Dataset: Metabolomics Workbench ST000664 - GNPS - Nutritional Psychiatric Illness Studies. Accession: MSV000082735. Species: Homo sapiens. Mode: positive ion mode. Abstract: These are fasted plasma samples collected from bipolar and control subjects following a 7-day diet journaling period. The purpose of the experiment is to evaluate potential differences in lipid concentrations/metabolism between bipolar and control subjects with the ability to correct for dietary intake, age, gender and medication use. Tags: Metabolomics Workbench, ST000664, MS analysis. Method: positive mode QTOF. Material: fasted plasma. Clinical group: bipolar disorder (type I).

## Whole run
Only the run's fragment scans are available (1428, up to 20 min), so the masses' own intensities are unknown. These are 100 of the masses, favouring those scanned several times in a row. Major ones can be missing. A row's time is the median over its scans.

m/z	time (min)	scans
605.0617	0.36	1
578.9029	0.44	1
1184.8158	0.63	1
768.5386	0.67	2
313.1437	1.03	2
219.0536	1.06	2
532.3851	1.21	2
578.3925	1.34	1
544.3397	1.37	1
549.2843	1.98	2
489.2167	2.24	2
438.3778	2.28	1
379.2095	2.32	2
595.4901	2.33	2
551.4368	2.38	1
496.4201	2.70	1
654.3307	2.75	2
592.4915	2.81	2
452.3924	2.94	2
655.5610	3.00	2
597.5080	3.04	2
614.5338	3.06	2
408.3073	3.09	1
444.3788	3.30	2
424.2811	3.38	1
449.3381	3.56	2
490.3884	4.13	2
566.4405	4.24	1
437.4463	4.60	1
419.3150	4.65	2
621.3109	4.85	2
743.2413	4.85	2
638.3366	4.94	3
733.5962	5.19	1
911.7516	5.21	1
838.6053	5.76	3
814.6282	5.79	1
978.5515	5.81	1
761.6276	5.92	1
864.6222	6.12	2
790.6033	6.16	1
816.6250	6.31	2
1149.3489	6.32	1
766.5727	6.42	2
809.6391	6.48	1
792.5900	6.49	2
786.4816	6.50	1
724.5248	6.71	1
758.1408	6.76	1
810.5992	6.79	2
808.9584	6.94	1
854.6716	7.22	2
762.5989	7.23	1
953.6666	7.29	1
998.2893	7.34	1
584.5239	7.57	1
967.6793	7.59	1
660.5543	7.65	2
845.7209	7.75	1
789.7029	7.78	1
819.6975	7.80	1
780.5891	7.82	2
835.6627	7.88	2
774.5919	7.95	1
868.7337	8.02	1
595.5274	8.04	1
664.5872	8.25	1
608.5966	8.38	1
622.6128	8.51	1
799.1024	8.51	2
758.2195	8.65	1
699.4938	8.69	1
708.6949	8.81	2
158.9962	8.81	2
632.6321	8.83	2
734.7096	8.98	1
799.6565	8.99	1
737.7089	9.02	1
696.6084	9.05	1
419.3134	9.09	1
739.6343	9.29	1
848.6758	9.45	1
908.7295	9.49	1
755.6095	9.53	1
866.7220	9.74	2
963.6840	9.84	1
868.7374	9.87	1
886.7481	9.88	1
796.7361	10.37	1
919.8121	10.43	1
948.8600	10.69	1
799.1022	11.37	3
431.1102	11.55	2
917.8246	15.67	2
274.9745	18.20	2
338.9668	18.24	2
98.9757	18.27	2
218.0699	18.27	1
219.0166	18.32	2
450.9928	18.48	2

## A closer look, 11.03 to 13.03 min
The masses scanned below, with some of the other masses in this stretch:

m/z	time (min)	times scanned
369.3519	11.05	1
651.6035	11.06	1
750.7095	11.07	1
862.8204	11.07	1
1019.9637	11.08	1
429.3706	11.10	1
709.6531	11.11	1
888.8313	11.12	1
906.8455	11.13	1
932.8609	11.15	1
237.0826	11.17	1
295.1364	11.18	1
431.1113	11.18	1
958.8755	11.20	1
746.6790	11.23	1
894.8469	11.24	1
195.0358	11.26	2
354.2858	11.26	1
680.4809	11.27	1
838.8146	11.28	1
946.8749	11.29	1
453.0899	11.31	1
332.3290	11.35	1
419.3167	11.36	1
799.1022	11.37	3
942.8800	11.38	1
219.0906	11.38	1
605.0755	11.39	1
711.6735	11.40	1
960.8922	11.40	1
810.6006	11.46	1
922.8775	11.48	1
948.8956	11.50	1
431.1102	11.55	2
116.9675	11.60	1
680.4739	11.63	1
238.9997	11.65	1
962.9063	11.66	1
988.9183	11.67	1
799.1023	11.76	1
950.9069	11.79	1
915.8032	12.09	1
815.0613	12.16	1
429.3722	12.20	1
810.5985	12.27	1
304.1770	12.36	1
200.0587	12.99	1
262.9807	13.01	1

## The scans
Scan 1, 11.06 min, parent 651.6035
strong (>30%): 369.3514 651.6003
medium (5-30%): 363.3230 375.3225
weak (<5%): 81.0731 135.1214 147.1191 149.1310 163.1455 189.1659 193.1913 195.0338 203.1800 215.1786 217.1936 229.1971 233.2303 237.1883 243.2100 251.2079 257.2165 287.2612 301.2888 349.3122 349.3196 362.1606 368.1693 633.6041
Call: Tentative formulas, best first: C40H79N2O4+, score 0.13.

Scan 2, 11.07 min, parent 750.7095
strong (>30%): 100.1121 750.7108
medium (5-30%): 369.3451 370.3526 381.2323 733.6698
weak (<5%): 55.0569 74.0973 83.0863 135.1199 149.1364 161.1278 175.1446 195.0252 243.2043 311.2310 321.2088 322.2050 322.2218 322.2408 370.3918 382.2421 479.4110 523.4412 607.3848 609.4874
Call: By mass alone: 100.1121 C6H14N+, 83.0863 C6H11+.

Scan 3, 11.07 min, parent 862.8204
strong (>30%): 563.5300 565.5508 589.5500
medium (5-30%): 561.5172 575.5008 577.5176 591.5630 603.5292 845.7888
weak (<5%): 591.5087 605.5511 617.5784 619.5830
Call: Best ion formula, uncertain: C55H108NO5+. This ion alone may not settle the call.

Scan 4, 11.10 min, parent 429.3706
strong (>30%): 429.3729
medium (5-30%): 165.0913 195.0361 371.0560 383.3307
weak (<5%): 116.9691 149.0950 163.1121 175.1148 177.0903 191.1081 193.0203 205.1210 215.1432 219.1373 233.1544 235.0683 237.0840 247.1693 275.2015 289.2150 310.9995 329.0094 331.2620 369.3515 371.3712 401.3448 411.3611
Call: C29H49O2+; most likely C29H48O2 as [M+H]+. No structure assigned. Class: Prenol lipids.
Chance of each structure for C29H48O2 [M+H]+:
Cc1c(C)c2c(c(C)c1O)CCC(C)(C=CCC(C)CCCC(C)CCCC(C)C)O2 (0.25)
C=C(C)C(CCC(C)CCCC(C)C)CCC1(C)CCc2c(C)c(O)c(C)c(C)c2O1 (0.03)
something else (0.72)
Annotated peaks:
429.3729 C29H49O2+ (precursor)
411.3611 C29H47O+ (H2O lost)
383.3307 C27H43O+ (C2H6O lost)
369.3515 C27H45+ (C2H4O2 lost)
331.2620 C22H35O2+ (C7H14 lost)
289.2150 C19H29O2+
275.2015 C18H27O2+
247.1693 C16H23O2+
233.1544 C15H21O2+
219.1373 C14H19O2+
215.1432 C15H19O+
205.1210 C13H17O2+
191.1081 C12H15O2+
177.0903 C11H13O2+
165.0913 C10H13O2+
163.1121 C11H15O+

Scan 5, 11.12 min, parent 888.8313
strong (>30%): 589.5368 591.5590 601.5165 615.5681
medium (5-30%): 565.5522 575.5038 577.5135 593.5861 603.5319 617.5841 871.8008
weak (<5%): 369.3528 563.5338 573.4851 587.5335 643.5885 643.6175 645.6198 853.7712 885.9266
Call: Best ion formula, uncertain: C57H110NO5+. A better scan would help confirm this.

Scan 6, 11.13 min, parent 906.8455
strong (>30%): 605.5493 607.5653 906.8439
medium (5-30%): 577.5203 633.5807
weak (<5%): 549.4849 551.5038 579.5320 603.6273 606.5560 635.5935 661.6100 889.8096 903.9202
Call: triacylglycerol; TG 54:1; C57H108O6; [M+NH4]+. Sum composition; the individual chains are not resolved.
Annotated peaks:
906.8439 C57H112NO6+ (precursor)
633.5807 C41H77O4+
607.5653 C39H75O4+
605.5493 C39H73O4+
579.5320 C37H71O4+
577.5203 C37H69O4+

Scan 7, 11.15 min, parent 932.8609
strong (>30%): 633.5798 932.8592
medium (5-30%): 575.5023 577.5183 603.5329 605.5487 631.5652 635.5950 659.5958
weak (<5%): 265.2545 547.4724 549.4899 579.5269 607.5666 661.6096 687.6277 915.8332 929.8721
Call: [M+NH4]+ of TG 56:2, C59H110O6 (rule-based lipid annotation). Only the total of carbons and double bonds is known.
Annotated peaks:
932.8592 C59H114NO6+ (precursor)
915.8332 C59H111O6+ (NH3 lost)
661.6096 C43H81O4+
659.5958 C43H79O4+
635.5950 C41H79O4+
633.5798 C41H77O4+
631.5652 C41H75O4+
605.5487 C39H73O4+
603.5329 C39H71O4+
577.5183 C37H69O4+
575.5023 C37H67O4+

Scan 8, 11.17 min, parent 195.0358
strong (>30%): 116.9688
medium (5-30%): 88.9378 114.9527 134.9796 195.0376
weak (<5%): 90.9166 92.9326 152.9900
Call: Likely inorganic or metal-containing ion.

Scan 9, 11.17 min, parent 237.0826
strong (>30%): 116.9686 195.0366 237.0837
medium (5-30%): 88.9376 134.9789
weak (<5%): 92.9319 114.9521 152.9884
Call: Likely inorganic or metal-containing ion.

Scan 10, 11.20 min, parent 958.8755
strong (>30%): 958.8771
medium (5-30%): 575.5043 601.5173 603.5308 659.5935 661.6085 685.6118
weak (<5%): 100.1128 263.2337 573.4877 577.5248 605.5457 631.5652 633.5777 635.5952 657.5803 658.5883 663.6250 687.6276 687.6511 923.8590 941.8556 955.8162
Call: triacylglycerol; TG 58:3; C61H112O6; [M+NH4]+.
Annotated peaks:
958.8771 C61H116NO6+ (precursor)
941.8556 C61H113O6+ (NH3 lost)
687.6276 C45H83O4+
685.6118 C45H81O4+
659.5935 C43H79O4+
657.5803 C43H77O4+
631.5652 C41H75O4+
601.5173 C39H69O4+
575.5043 C37H67O4+
573.4877 C37H65O4+

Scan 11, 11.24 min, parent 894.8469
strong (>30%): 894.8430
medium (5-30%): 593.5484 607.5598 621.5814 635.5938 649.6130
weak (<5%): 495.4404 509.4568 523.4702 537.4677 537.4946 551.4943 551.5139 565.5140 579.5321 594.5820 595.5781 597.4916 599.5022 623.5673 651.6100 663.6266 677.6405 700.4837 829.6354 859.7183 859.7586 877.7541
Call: triacylglycerol; TG 53:0; C56H108O6; [M+NH4]+.
Annotated peaks:
894.8430 C56H112NO6+ (precursor)
677.6405 C44H85O4+
663.6266 C43H83O4+
649.6130 C42H81O4+
635.5938 C41H79O4+
621.5814 C40H77O4+
594.5820 C38H76NO3+
593.5484 C38H73O4+
579.5321 C37H71O4+
523.4702 C33H63O4+
509.4568 C32H61O4+
495.4404 C31H59O4+

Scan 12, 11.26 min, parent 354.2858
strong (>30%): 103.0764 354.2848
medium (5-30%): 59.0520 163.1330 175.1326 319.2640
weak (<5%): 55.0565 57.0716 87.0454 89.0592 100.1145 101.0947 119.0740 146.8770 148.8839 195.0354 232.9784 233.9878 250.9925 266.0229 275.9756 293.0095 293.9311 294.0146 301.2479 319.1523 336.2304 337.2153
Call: Best ion formula, uncertain: C17H40NO6+. A better scan would help confirm this.
Chance of each structure for C17H36O6 [M+NH4]+:
CCCCOCCOCCOCOCCOCCOCCCC (0.23)
something else (0.77)
Annotated peaks:
354.2848 C17H40NO6+ (precursor)
175.1326 C9H19O3+
163.1330 C8H19O3+
103.0764 C5H11O2+

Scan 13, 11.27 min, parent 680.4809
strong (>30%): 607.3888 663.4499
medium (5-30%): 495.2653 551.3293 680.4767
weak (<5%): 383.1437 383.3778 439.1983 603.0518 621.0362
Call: Likely Tris(2,4-di-tert-butylphenyl)phosphate, CC(C)(C)c1ccc(OP(=O)(Oc2ccc(C(C)(C)C)cc2C(C)(C)C)Oc2ccc(C(C)(C)C)cc2C(C)(C)C)c(C(C)(C)C)c1 or a close isomer (C42H63O4P, [M+NH4]+).
Chance of each structure for C42H63O4P [M+NH4]+:
Tris(2,4-di-tert-butylphenyl)phosphate, CC(C)(C)c1ccc(OP(=O)(Oc2ccc(C(C)(C)C)cc2C(C)(C)C)Oc2ccc(C(C)(C)C)cc2C(C)(C)C)c(C(C)(C)C)c1 (0.36)
tris(3,5-ditert-butylphenyl) phosphate, CC(C)(C)c1cc(OP(=O)(Oc2cc(C(C)(C)C)cc(C(C)(C)C)c2)Oc2cc(C(C)(C)C)cc(C(C)(C)C)c2)cc(C(C)(C)C)c1 (0.04)
something else (0.60)
Annotated peaks:
680.4767 C42H67NO4P+ (precursor)
663.4499 C42H64O4P+ (NH3 lost)
607.3888 C38H56O4P+ (C4H11N lost)
551.3293 C34H48O4P+
495.2653 C30H40O4P+

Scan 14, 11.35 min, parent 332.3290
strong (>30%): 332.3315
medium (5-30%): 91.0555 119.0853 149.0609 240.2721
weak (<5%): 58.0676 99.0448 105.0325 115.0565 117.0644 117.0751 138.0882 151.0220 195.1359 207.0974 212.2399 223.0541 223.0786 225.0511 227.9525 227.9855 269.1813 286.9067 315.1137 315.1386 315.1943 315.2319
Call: Composition C23H42N+; not identified further. A better scan would help confirm this.

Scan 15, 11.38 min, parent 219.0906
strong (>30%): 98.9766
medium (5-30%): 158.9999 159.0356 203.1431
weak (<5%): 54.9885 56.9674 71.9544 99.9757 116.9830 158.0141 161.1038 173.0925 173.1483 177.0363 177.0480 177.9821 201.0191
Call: Likely metal adduct ion.

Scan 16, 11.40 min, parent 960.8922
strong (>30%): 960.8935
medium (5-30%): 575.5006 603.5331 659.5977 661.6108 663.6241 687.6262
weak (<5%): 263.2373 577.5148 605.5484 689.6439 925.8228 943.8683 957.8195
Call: triacylglycerol; TG 58:2; C61H114O6; [M+NH4]+.
Annotated peaks:
960.8935 C61H118NO6+ (precursor)
943.8683 C61H115O6+ (NH3 lost)
689.6439 C45H85O4+
687.6262 C45H83O4+
661.6108 C43H81O4+
659.5977 C43H79O4+
605.5484 C39H73O4+
603.5331 C39H71O4+
575.5006 C37H67O4+

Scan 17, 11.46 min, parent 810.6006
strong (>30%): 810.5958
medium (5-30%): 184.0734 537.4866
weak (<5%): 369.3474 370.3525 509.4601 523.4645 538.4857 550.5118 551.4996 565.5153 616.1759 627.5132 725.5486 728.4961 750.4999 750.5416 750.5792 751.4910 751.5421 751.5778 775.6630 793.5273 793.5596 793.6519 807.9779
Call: [M+H]+ of PC 38:4, C46H84NO8P (rule-based lipid annotation).
Annotated peaks:
810.5958 C46H85NO8P+ (precursor)
750.5792 C44H81NO6P+ (C2H4O2 lost)
750.5416 C43H77NO7P+ (C3H8O lost)
725.5486 C42H78O7P+ (C4H7NO lost)
538.4857 C33H64NO4+
537.4866 C34H65O4+
184.0734 C5H15NO4P+

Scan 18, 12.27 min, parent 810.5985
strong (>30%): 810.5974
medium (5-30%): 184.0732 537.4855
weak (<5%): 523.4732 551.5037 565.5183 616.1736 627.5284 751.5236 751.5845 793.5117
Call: Probably PC 38:4, C46H84NO8P, as [M+H]+.
Annotated peaks:
810.5974 C46H85NO8P+ (precursor)
751.5236 C43H76O8P+ (C3H9N lost)
565.5183 C36H69O4+
551.5037 C35H67O4+
537.4855 C34H65O4+
523.4732 C33H63O4+
184.0732 C5H15NO4P+

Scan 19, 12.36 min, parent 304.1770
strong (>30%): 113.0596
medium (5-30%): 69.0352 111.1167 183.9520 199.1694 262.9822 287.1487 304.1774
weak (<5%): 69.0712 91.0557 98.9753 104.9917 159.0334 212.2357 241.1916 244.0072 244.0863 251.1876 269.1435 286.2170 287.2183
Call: Best ion formula, uncertain: C14H26NO6+. A better scan would help confirm this.
Annotated peaks:
304.1774 C14H26NO6+ (precursor)
287.1487 C14H23O6+ (NH3 lost)
199.1694 C12H23O2+
113.0596 C6H9O2+
111.1167 C8H15+

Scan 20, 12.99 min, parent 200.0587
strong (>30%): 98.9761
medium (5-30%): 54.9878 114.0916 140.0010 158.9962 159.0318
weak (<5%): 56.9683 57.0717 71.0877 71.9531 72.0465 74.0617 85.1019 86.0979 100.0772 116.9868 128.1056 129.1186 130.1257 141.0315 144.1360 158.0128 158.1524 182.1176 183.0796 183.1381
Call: Likely calcium adduct ion: CaC7H14NO3+.

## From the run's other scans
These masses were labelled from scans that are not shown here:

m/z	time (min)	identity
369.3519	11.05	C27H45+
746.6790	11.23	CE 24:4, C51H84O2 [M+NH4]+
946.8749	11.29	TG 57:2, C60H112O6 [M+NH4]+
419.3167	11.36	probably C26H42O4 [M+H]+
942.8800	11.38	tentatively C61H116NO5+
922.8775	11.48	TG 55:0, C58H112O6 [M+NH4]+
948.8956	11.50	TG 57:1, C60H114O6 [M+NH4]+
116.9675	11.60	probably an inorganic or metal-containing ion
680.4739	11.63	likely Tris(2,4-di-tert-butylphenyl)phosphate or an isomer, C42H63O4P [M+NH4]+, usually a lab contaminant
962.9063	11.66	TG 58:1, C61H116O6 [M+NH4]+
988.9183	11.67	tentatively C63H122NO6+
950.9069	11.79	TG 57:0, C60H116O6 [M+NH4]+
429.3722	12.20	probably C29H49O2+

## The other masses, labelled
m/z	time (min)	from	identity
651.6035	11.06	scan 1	unassigned
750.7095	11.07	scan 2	unassigned
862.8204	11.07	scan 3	tentatively C55H108NO5+
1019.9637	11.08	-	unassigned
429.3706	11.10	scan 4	probably C29H48O2 [M+H]+
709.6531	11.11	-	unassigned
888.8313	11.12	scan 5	tentatively C57H110NO5+
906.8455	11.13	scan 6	TG 54:1, C57H108O6 [M+NH4]+
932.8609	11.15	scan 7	TG 56:2, C59H110O6 [M+NH4]+
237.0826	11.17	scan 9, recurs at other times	probably an inorganic or metal-containing ion (perhaps background, or a peak's tail)
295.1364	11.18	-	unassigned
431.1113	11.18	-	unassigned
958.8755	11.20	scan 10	TG 58:3, C61H112O6 [M+NH4]+
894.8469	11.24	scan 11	TG 53:0, C56H108O6 [M+NH4]+
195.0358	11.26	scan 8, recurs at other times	probably an inorganic or metal-containing ion (perhaps background, or a peak's tail)
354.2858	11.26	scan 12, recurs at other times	tentatively C17H40NO6+ (perhaps background, or a peak's tail)
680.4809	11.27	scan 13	likely Tris(2,4-di-tert-butylphenyl)phosphate or an isomer, C42H63O4P [M+NH4]+, usually a lab contaminant
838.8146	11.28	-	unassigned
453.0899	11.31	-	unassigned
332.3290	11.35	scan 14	probably C23H42N+
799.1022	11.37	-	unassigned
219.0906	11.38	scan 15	probably a metal adduct ion
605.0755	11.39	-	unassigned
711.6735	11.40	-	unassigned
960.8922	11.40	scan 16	TG 58:2, C61H114O6 [M+NH4]+
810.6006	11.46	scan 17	PC 38:4, C46H84NO8P [M+H]+
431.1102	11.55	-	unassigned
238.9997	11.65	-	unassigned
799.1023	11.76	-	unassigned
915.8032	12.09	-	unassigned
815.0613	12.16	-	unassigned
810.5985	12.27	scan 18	likely PC 38:4, C46H84NO8P [M+H]+
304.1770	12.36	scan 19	tentatively C14H26NO6+
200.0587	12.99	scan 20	probably a calcium adduct ion
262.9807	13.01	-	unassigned